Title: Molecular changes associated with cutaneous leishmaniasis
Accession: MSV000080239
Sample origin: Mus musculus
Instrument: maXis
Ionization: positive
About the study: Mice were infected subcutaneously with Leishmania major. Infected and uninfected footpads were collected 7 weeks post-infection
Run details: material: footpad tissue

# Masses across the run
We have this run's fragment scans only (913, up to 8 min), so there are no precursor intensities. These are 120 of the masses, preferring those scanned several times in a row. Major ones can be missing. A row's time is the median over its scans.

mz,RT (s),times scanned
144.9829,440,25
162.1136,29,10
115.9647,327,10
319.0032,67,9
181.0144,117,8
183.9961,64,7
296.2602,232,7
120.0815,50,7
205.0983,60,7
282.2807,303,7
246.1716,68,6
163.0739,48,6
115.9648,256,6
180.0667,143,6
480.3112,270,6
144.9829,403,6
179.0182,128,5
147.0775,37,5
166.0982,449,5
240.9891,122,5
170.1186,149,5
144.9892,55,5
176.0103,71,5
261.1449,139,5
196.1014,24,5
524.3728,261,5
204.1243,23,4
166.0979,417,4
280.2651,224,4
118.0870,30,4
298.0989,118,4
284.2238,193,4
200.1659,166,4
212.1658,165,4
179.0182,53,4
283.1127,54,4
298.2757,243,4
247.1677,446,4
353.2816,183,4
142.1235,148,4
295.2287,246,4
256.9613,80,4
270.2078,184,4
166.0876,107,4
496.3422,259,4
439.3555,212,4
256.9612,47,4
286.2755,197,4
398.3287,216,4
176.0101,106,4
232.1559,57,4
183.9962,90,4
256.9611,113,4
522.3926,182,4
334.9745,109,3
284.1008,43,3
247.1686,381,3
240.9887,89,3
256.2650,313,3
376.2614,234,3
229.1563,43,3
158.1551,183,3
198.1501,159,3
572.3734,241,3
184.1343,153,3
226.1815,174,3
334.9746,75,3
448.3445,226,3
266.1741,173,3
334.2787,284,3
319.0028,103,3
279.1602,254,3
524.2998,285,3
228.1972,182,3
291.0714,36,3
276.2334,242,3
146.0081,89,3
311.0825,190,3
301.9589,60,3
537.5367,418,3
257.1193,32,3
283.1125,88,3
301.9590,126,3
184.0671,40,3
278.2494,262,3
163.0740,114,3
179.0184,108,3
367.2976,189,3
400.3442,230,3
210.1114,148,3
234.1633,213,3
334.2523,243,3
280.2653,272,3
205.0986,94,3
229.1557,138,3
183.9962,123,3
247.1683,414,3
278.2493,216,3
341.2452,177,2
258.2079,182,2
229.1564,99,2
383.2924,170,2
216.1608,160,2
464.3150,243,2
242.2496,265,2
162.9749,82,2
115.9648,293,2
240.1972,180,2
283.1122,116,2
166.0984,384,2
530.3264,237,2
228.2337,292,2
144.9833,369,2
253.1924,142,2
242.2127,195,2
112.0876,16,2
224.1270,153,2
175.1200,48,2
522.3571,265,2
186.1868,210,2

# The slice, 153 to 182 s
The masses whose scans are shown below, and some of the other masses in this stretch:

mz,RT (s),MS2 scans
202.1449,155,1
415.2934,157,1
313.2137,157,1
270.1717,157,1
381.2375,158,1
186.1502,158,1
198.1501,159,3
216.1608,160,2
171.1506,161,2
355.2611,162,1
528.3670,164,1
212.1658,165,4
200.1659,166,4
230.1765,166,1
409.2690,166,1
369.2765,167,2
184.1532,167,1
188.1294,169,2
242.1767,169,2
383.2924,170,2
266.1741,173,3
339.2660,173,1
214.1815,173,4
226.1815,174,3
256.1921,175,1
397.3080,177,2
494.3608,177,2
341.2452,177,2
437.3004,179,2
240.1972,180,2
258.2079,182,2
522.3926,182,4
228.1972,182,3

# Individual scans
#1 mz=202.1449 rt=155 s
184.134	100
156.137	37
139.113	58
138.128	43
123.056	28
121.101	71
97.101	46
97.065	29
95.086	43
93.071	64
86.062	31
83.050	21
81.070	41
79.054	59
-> Likely formula C10H19NO3 ([M+H]+, ion C10H20NO3+). A better scan would help confirm this.
Assigned peaks: 79.054 C6H7+; 81.070 C6H9+; 83.050 C5H7O+; 93.071 C7H9+; 95.086 C7H11+; 97.065 C6H9O+; 97.101 C7H13+; 121.101 C9H13+; 138.128 C9H16N+; 139.113 C9H15O+; 156.137 C9H18NO+; 184.134 C10H18NO2+
Chance of each structure for C10H19NO3 [M+H]+: 0.36 10-amino-10-oxodecanoic acid, NC(=O)CCCCCCCCC(=O)O; 0.64 not listed

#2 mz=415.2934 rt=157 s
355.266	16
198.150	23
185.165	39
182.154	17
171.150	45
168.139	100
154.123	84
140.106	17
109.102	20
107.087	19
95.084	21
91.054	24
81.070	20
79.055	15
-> Low-mass fragments fit 109.102 C8H13+, 107.087 C8H11+, 79.055 C6H7+.

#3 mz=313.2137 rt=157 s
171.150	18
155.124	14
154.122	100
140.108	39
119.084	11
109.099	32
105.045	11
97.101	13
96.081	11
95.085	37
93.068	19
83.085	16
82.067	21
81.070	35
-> Likely formula C16H28N2O4 ([M+H]+, ion C16H29N2O4+).
Assigned peaks: 81.070 C6H9+; 83.085 C6H11+; 95.085 C7H11+; 96.081 C6H10N+; 97.101 C7H13+; 105.045 C6H5N2+; 140.108 C8H14NO+; 154.122 C9H16NO+; 171.150 C9H19N2O+
Chance of each structure for C16H28N2O4 [M+H]+: 0.21 O=C(O)CC1(CNC(=O)NC2(CO)CCCC2)CCCCC1; 0.05 CCCC(N)(C(=O)NC(C(=O)OC)C(C)C)C1CCC(=O)C1; 0.74 not listed

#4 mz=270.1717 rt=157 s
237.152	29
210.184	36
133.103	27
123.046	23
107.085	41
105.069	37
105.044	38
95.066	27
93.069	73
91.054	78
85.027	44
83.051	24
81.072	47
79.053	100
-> Ion formula probably C14H24NO4+.
Assigned peaks: 79.053 C6H7+; 83.051 C5H7O+; 91.054 C7H7+; 93.069 C7H9+; 105.069 C8H9+; 107.085 C8H11+; 133.103 C10H13+

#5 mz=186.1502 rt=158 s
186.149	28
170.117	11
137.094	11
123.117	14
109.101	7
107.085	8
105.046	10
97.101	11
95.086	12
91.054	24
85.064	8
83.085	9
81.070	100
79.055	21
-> Ion formula C10H20NO2+; adduct and structure open.
Assigned peaks: 79.055 C6H7+; 81.070 C6H9+; 83.085 C6H11+; 85.064 C5H9O+; 91.054 C7H7+; 95.086 C7H11+; 97.101 C7H13+; 107.085 C8H11+; 109.101 C8H13+; 123.117 C9H15+; 170.117 C9H16NO2+; 186.149 C10H20NO2+ (precursor)
Chance of each structure for C10H19NO2 [M+H]+: 0.26 Atagabalin, CC1CC(CN)(CC(=O)O)CC1C; 0.74 not listed

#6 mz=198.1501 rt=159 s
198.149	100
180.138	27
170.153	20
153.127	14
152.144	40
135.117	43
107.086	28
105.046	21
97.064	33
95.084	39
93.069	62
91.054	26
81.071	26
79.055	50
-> Ion formula C11H20NO2+; adduct and structure open.
Assigned peaks: 79.055 C6H7+; 81.071 C6H9+; 91.054 C7H7+; 93.069 C7H9+; 95.084 C7H11+; 97.064 C6H9O+; 107.086 C8H11+; 135.117 C10H15+; 152.144 C10H18N+; 153.127 C10H17O+; 170.153 C10H20NO+; 180.138 C11H18NO+; 198.149 C11H20NO2+ (precursor)

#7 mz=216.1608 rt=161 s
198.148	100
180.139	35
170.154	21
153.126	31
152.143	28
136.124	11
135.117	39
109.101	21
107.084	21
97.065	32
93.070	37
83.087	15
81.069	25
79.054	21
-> Likely formula C11H21NO3 ([M+H]+, ion C11H22NO3+).
Assigned peaks: 79.054 C6H7+; 81.069 C6H9+; 83.087 C6H11+; 93.070 C7H9+; 97.065 C6H9O+; 107.084 C8H11+; 109.101 C8H13+; 135.117 C10H15+; 152.143 C10H18N+; 170.154 C10H20NO+; 180.139 C11H18NO+; 198.148 C11H20NO2+
Chance of each structure for C11H21NO3 [M+H]+: 0.19 11-amino-11-oxoundecanoic acid, NC(=O)CCCCCCCCCC(=O)O (in silico); 0.03 11-amino-2-oxoundecanoic acid, NCCCCCCCCCC(=O)C(=O)O; 0.78 not listed

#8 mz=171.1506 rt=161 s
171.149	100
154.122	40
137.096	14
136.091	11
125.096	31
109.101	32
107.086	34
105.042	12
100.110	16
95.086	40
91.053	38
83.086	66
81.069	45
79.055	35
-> Ion formula probably C9H19N2O+.
Assigned peaks: 79.055 C6H7+; 81.069 C6H9+; 83.086 C6H11+; 91.053 C7H7+; 95.086 C7H11+; 107.086 C8H11+; 109.101 C8H13+; 125.096 C8H13O+; 154.122 C9H16NO+; 171.149 C9H19N2O+ (precursor)

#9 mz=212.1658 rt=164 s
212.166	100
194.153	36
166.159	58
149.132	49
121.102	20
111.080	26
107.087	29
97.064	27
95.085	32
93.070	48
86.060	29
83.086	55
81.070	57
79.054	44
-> Ion formula C12H22NO2+; adduct and structure open.
Assigned peaks: 79.054 C6H7+; 81.070 C6H9+; 83.086 C6H11+; 86.060 C4H8NO+; 93.070 C7H9+; 95.085 C7H11+; 97.064 C6H9O+; 107.087 C8H11+; 111.080 C7H11O+; 121.102 C9H13+; 149.132 C11H17+; 166.159 C11H20N+; 194.153 C12H20NO+; 212.166 C12H22NO2+ (precursor)

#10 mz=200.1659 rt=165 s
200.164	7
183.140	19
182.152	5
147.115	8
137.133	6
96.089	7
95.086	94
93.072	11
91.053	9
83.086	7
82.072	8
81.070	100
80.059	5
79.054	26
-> Ion formula probably C11H22NO2+.
Assigned peaks: 79.054 C6H7+; 81.070 C6H9+; 83.086 C6H11+; 91.053 C7H7+; 95.086 C7H11+; 137.133 C10H17+; 182.152 C11H20NO+; 183.140 C11H19O2+; 200.164 C11H22NO2+ (precursor)

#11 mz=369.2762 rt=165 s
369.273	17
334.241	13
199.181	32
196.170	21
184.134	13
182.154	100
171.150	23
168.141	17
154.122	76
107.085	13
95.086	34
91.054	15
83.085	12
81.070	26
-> Ion formula probably C20H37N2O4+. A better scan would help confirm this.
Assigned peaks: 81.070 C6H9+; 83.085 C6H11+; 91.054 C7H7+; 95.086 C7H11+; 107.085 C8H11+; 154.122 C9H16NO+; 171.150 C9H19N2O+; 182.154 C11H20NO+; 184.134 C10H18NO2+; 196.170 C12H22NO+; 199.181 C11H23N2O+; 334.241 C20H32NO3+; 369.273 C20H37N2O4+ (precursor)
Chance of each structure for C20H36N2O4 [M+H]+: 0.24 NCC1(CC(=O)OCCOC(=O)CC2(CN)CCCCC2)CCCCC1; 0.76 not listed

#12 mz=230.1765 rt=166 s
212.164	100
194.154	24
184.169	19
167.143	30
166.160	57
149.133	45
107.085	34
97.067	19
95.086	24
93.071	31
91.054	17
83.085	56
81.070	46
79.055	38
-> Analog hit: Dodecanedioic acid | O=C(O)CCCCCCCCCCC(=O)O | [M+H]+ | delta -0.9840 | +HN -O. That gives C12H23NO3 ([M+H]+). The scaffold is a hypothesis.
Assigned peaks: 79.055 C6H7+; 81.070 C6H9+; 83.085 C6H11+; 91.054 C7H7+; 93.071 C7H9+; 95.086 C7H11+; 107.085 C8H11+; 149.133 C11H17+; 166.160 C11H20N+; 167.143 C11H19O+; 184.169 C11H22NO+; 194.154 C12H20NO+; 212.164 C12H22NO2+

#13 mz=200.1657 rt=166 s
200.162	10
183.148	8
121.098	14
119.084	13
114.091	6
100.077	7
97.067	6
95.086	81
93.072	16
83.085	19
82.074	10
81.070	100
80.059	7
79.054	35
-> Ion formula C11H22NO2+; adduct and structure open.
Assigned peaks: 79.054 C6H7+; 81.070 C6H9+; 83.085 C6H11+; 93.072 C7H9+; 95.086 C7H11+; 97.067 C6H9O+; 100.077 C5H10NO+; 114.091 C6H12NO+

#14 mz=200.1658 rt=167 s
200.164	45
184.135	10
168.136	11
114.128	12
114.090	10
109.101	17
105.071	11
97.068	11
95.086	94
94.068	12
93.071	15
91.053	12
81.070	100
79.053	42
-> Ion formula probably C11H22NO2+.
Assigned peaks: 79.053 C6H7+; 81.070 C6H9+; 91.053 C7H7+; 93.071 C7H9+; 95.086 C7H11+; 105.071 C8H9+; 109.101 C8H13+; 184.135 C10H18NO2+; 200.164 C11H22NO2+ (precursor)

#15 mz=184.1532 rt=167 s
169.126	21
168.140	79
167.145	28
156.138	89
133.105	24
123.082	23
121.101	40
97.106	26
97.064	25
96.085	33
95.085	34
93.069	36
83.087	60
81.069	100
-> Not annotated.

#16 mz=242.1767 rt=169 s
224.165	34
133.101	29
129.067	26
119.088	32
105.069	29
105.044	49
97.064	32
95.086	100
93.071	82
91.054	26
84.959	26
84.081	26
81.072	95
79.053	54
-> Ion formula C13H24NO3+; adduct and structure open.
Assigned peaks: 79.053 C6H7+; 84.081 C5H10N+; 91.054 C7H7+; 93.071 C7H9+; 95.086 C7H11+; 97.064 C6H9O+; 105.069 C8H9+; 133.101 C10H13+; 224.165 C13H22NO2+

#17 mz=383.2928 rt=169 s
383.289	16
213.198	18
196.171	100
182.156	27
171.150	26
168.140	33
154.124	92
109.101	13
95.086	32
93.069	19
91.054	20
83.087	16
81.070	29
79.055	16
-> Ion formula C21H39N2O4+; adduct and structure open.
Assigned peaks: 79.055 C6H7+; 81.070 C6H9+; 83.087 C6H11+; 91.054 C7H7+; 93.069 C7H9+; 95.086 C7H11+; 109.101 C8H13+; 154.124 C9H16NO+; 168.140 C10H18NO+; 171.150 C9H19N2O+; 182.156 C11H20NO+; 196.171 C12H22NO+; 213.198 C12H25N2O+; 383.289 C21H39N2O4+ (precursor)

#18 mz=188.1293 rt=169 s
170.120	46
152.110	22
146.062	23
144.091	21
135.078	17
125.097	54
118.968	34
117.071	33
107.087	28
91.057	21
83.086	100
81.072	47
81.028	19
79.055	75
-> Ion formula C9H18NO3+; adduct and structure open.
Assigned peaks: 79.055 C6H7+; 81.072 C6H9+; 83.086 C6H11+; 107.087 C8H11+; 117.071 C9H9+; 125.097 C8H13O+
Chance of each structure for C9H17NO3 [M+H]+: 0.14 9-amino-9-oxononanoic acid, NC(=O)CCCCCCCC(=O)O; 0.12 8-amino-7-oxononanoic acid, CC(N)C(=O)CCCCCC(=O)O; 0.03 2-Butenyl-4-methyl-threonine, CC=CCC(C)C(O)C(N)C(=O)O; 0.71 not listed

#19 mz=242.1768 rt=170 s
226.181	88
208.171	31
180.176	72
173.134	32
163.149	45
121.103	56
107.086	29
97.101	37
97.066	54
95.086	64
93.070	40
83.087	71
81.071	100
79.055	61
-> Ion formula C13H24NO3+; adduct and structure open.
Assigned peaks: 79.055 C6H7+; 81.071 C6H9+; 83.087 C6H11+; 93.070 C7H9+; 95.086 C7H11+; 97.066 C6H9O+; 97.101 C7H13+; 107.086 C8H11+; 121.103 C9H13+; 163.149 C12H19+; 180.176 C12H22N+
Chance of each structure for C13H25NO4 [M+H-H2O]+: 0.17 13-(hydroxyamino)-13-oxotridecanoic acid, O=C(O)CCCCCCCCCCCC(=O)NO; 0.83 not listed

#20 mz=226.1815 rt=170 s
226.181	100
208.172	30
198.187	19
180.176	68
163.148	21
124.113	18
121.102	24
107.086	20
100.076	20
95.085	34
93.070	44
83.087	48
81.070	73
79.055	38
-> Level 3: related to the [M+H-H2O]+ ion of Brassylic acid, O=C(O)CCCCCCCCCCCC(=O)O, with +HN -O (-0.9840 Da). Ion formula C13H24NO2+. The link is tentative.
Assigned peaks: 79.055 C6H7+; 81.070 C6H9+; 83.087 C6H11+; 93.070 C7H9+; 95.085 C7H11+; 100.076 C5H10NO+; 107.086 C8H11+; 121.102 C9H13+; 124.113 C8H14N+; 163.148 C12H19+; 180.176 C12H22N+; 208.172 C13H22NO+; 226.181 C13H24NO2+ (precursor)

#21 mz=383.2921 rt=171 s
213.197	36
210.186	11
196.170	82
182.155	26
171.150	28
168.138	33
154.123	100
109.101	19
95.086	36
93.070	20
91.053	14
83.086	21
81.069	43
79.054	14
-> Ion formula C21H39N2O4+; adduct and structure open.
Assigned peaks: 79.054 C6H7+; 81.069 C6H9+; 83.086 C6H11+; 91.053 C7H7+; 93.070 C7H9+; 95.086 C7H11+; 109.101 C8H13+; 154.123 C9H16NO+; 168.138 C10H18NO+; 171.150 C9H19N2O+; 182.155 C11H20NO+; 196.170 C12H22NO+; 210.186 C13H24NO+; 213.197 C12H25N2O+

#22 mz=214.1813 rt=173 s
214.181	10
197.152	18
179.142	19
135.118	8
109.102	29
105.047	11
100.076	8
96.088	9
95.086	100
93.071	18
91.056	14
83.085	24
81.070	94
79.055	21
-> Ion formula C12H24NO2+; adduct and structure open.
Assigned peaks: 79.055 C6H7+; 81.070 C6H9+; 83.085 C6H11+; 93.071 C7H9+; 95.086 C7H11+; 100.076 C5H10NO+; 109.102 C8H13+; 135.118 C10H15+; 179.142 C12H19O+; 197.152 C12H21O2+; 214.181 C12H24NO2+ (precursor)

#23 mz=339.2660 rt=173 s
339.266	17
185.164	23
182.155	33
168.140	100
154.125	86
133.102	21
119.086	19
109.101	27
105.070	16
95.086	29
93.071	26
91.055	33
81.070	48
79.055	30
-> Ion formula probably C19H35N2O3+.
Assigned peaks: 79.055 C6H7+; 81.070 C6H9+; 91.055 C7H7+; 93.071 C7H9+; 95.086 C7H11+; 105.070 C8H9+; 109.101 C8H13+; 119.086 C9H11+; 133.102 C10H13+; 154.125 C9H16NO+; 168.140 C10H18NO+; 182.155 C11H20NO+; 185.164 C10H21N2O+; 339.266 C19H35N2O3+ (precursor)

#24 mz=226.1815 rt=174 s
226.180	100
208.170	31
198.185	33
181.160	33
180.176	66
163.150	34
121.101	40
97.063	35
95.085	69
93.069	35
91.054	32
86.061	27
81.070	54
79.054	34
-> Ion formula C13H24NO2+; adduct and structure open.
Assigned peaks: 79.054 C6H7+; 81.070 C6H9+; 86.061 C4H8NO+; 91.054 C7H7+; 93.069 C7H9+; 95.085 C7H11+; 121.101 C9H13+; 163.150 C12H19+; 180.176 C12H22N+; 181.160 C12H21O+; 198.185 C12H24NO+; 208.170 C13H22NO+; 226.180 C13H24NO2+ (precursor)

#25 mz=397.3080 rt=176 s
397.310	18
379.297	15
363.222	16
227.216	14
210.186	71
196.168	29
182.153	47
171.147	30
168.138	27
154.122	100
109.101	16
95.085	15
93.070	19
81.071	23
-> Ion formula C22H41N2O4+; adduct and structure open.
Assigned peaks: 81.071 C6H9+; 93.070 C7H9+; 95.085 C7H11+; 109.101 C8H13+; 154.122 C9H16NO+; 168.138 C10H18NO+; 182.153 C11H20NO+; 210.186 C13H24NO+; 379.297 C22H39N2O3+; 397.310 C22H41N2O4+ (precursor)

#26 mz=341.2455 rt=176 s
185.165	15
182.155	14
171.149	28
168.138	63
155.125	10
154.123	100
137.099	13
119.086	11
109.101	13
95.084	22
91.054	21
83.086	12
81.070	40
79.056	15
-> Likely formula C18H32N2O4 ([M+H]+, ion C18H33N2O4+).
Assigned peaks: 79.056 C6H7+; 81.070 C6H9+; 83.086 C6H11+; 91.054 C7H7+; 95.084 C7H11+; 109.101 C8H13+; 119.086 C9H11+; 154.123 C9H16NO+; 168.138 C10H18NO+; 171.149 C9H19N2O+; 182.155 C11H20NO+; 185.165 C10H21N2O+

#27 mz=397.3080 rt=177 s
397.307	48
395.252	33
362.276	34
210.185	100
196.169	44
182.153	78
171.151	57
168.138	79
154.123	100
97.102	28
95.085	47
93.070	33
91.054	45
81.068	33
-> Ion formula C22H41N2O4+; adduct and structure open.
Assigned peaks: 81.068 C6H9+; 91.054 C7H7+; 93.070 C7H9+; 95.085 C7H11+; 97.102 C7H13+; 154.123 C9H16NO+; 168.138 C10H18NO+; 171.151 C9H19N2O+; 182.153 C11H20NO+; 196.169 C12H22NO+; 210.185 C13H24NO+; 397.307 C22H41N2O4+ (precursor)

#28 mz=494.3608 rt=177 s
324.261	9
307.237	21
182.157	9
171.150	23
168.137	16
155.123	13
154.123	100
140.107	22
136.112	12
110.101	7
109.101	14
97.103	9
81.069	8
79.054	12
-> Low-mass fragments fit 97.103 C7H13+.

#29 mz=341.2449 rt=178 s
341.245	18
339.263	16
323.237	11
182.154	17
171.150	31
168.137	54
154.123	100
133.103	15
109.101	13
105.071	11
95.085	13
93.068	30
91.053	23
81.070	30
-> Likely formula C18H32N2O4 ([M+H]+, ion C18H33N2O4+).
Assigned peaks: 81.070 C6H9+; 91.053 C7H7+; 93.068 C7H9+; 95.085 C7H11+; 105.071 C8H9+; 109.101 C8H13+; 133.103 C10H13+; 154.123 C9H16NO+; 168.137 C10H18NO+; 171.150 C9H19N2O+; 182.154 C11H20NO+; 341.245 C18H33N2O4+ (precursor)

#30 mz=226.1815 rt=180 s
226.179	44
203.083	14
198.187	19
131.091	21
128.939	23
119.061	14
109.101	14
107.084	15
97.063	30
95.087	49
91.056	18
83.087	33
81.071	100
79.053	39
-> Ion formula C13H24NO2+; adduct and structure open.
Assigned peaks: 79.053 C6H7+; 81.071 C6H9+; 83.087 C6H11+; 91.056 C7H7+; 95.087 C7H11+; 97.063 C6H9O+; 109.101 C8H13+; 198.187 C12H24NO+; 226.179 C13H24NO2+ (precursor)

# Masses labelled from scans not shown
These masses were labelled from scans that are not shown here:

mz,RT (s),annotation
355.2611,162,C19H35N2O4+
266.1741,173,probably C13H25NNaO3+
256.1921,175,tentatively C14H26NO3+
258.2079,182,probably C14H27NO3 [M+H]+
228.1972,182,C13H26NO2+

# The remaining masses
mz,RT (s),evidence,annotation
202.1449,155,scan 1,probably C10H19NO3 [M+H]+
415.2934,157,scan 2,unknown
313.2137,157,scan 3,probably C16H28N2O4 [M+H]+
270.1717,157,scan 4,tentatively C14H24NO4+
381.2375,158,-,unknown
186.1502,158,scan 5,C10H20NO2+
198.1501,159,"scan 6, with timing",probably [M+H-H2O]+ of the molecule that gives 216.1608 (C11H21NO3)
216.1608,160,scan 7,probably C11H21NO3 [M+H]+
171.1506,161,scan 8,tentatively C9H19N2O+
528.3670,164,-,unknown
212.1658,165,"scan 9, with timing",probably [M+H-H2O]+ of the molecule that gives 230.1765 (C12H23NO3)
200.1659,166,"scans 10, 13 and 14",tentatively C11H22NO2+
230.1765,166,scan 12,probably C12H23NO3 [M+H]+
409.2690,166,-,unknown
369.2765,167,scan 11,tentatively C20H37N2O4+
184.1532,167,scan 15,unknown
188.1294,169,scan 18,C9H18NO3+
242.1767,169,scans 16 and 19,C13H24NO3+
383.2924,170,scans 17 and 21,C21H39N2O4+
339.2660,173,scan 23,tentatively C19H35N2O3+
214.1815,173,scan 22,C12H24NO2+
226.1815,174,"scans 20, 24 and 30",C13H24NO2+
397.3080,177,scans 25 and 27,C22H41N2O4+
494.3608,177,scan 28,unknown
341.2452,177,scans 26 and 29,probably C18H32N2O4 [M+H]+
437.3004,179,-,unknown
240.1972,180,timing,probably [M+H-H2O]+ of the molecule that gives 258.2079 (C14H27NO3)
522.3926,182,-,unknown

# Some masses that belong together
- At 160 s, 2 masses probably come from one molecule, C11H21NO3: 216.1608 [M+H]+ and 198.1501 [M+H-H2O]+.
- At 166 s, 2 masses probably come from one molecule, C12H23NO3: 230.1765 [M+H]+ and 212.1658 [M+H-H2O]+.
- At 182 s, 2 masses probably come from one molecule, C14H27NO3: 258.2079 [M+H]+ and 240.1972 [M+H-H2O]+.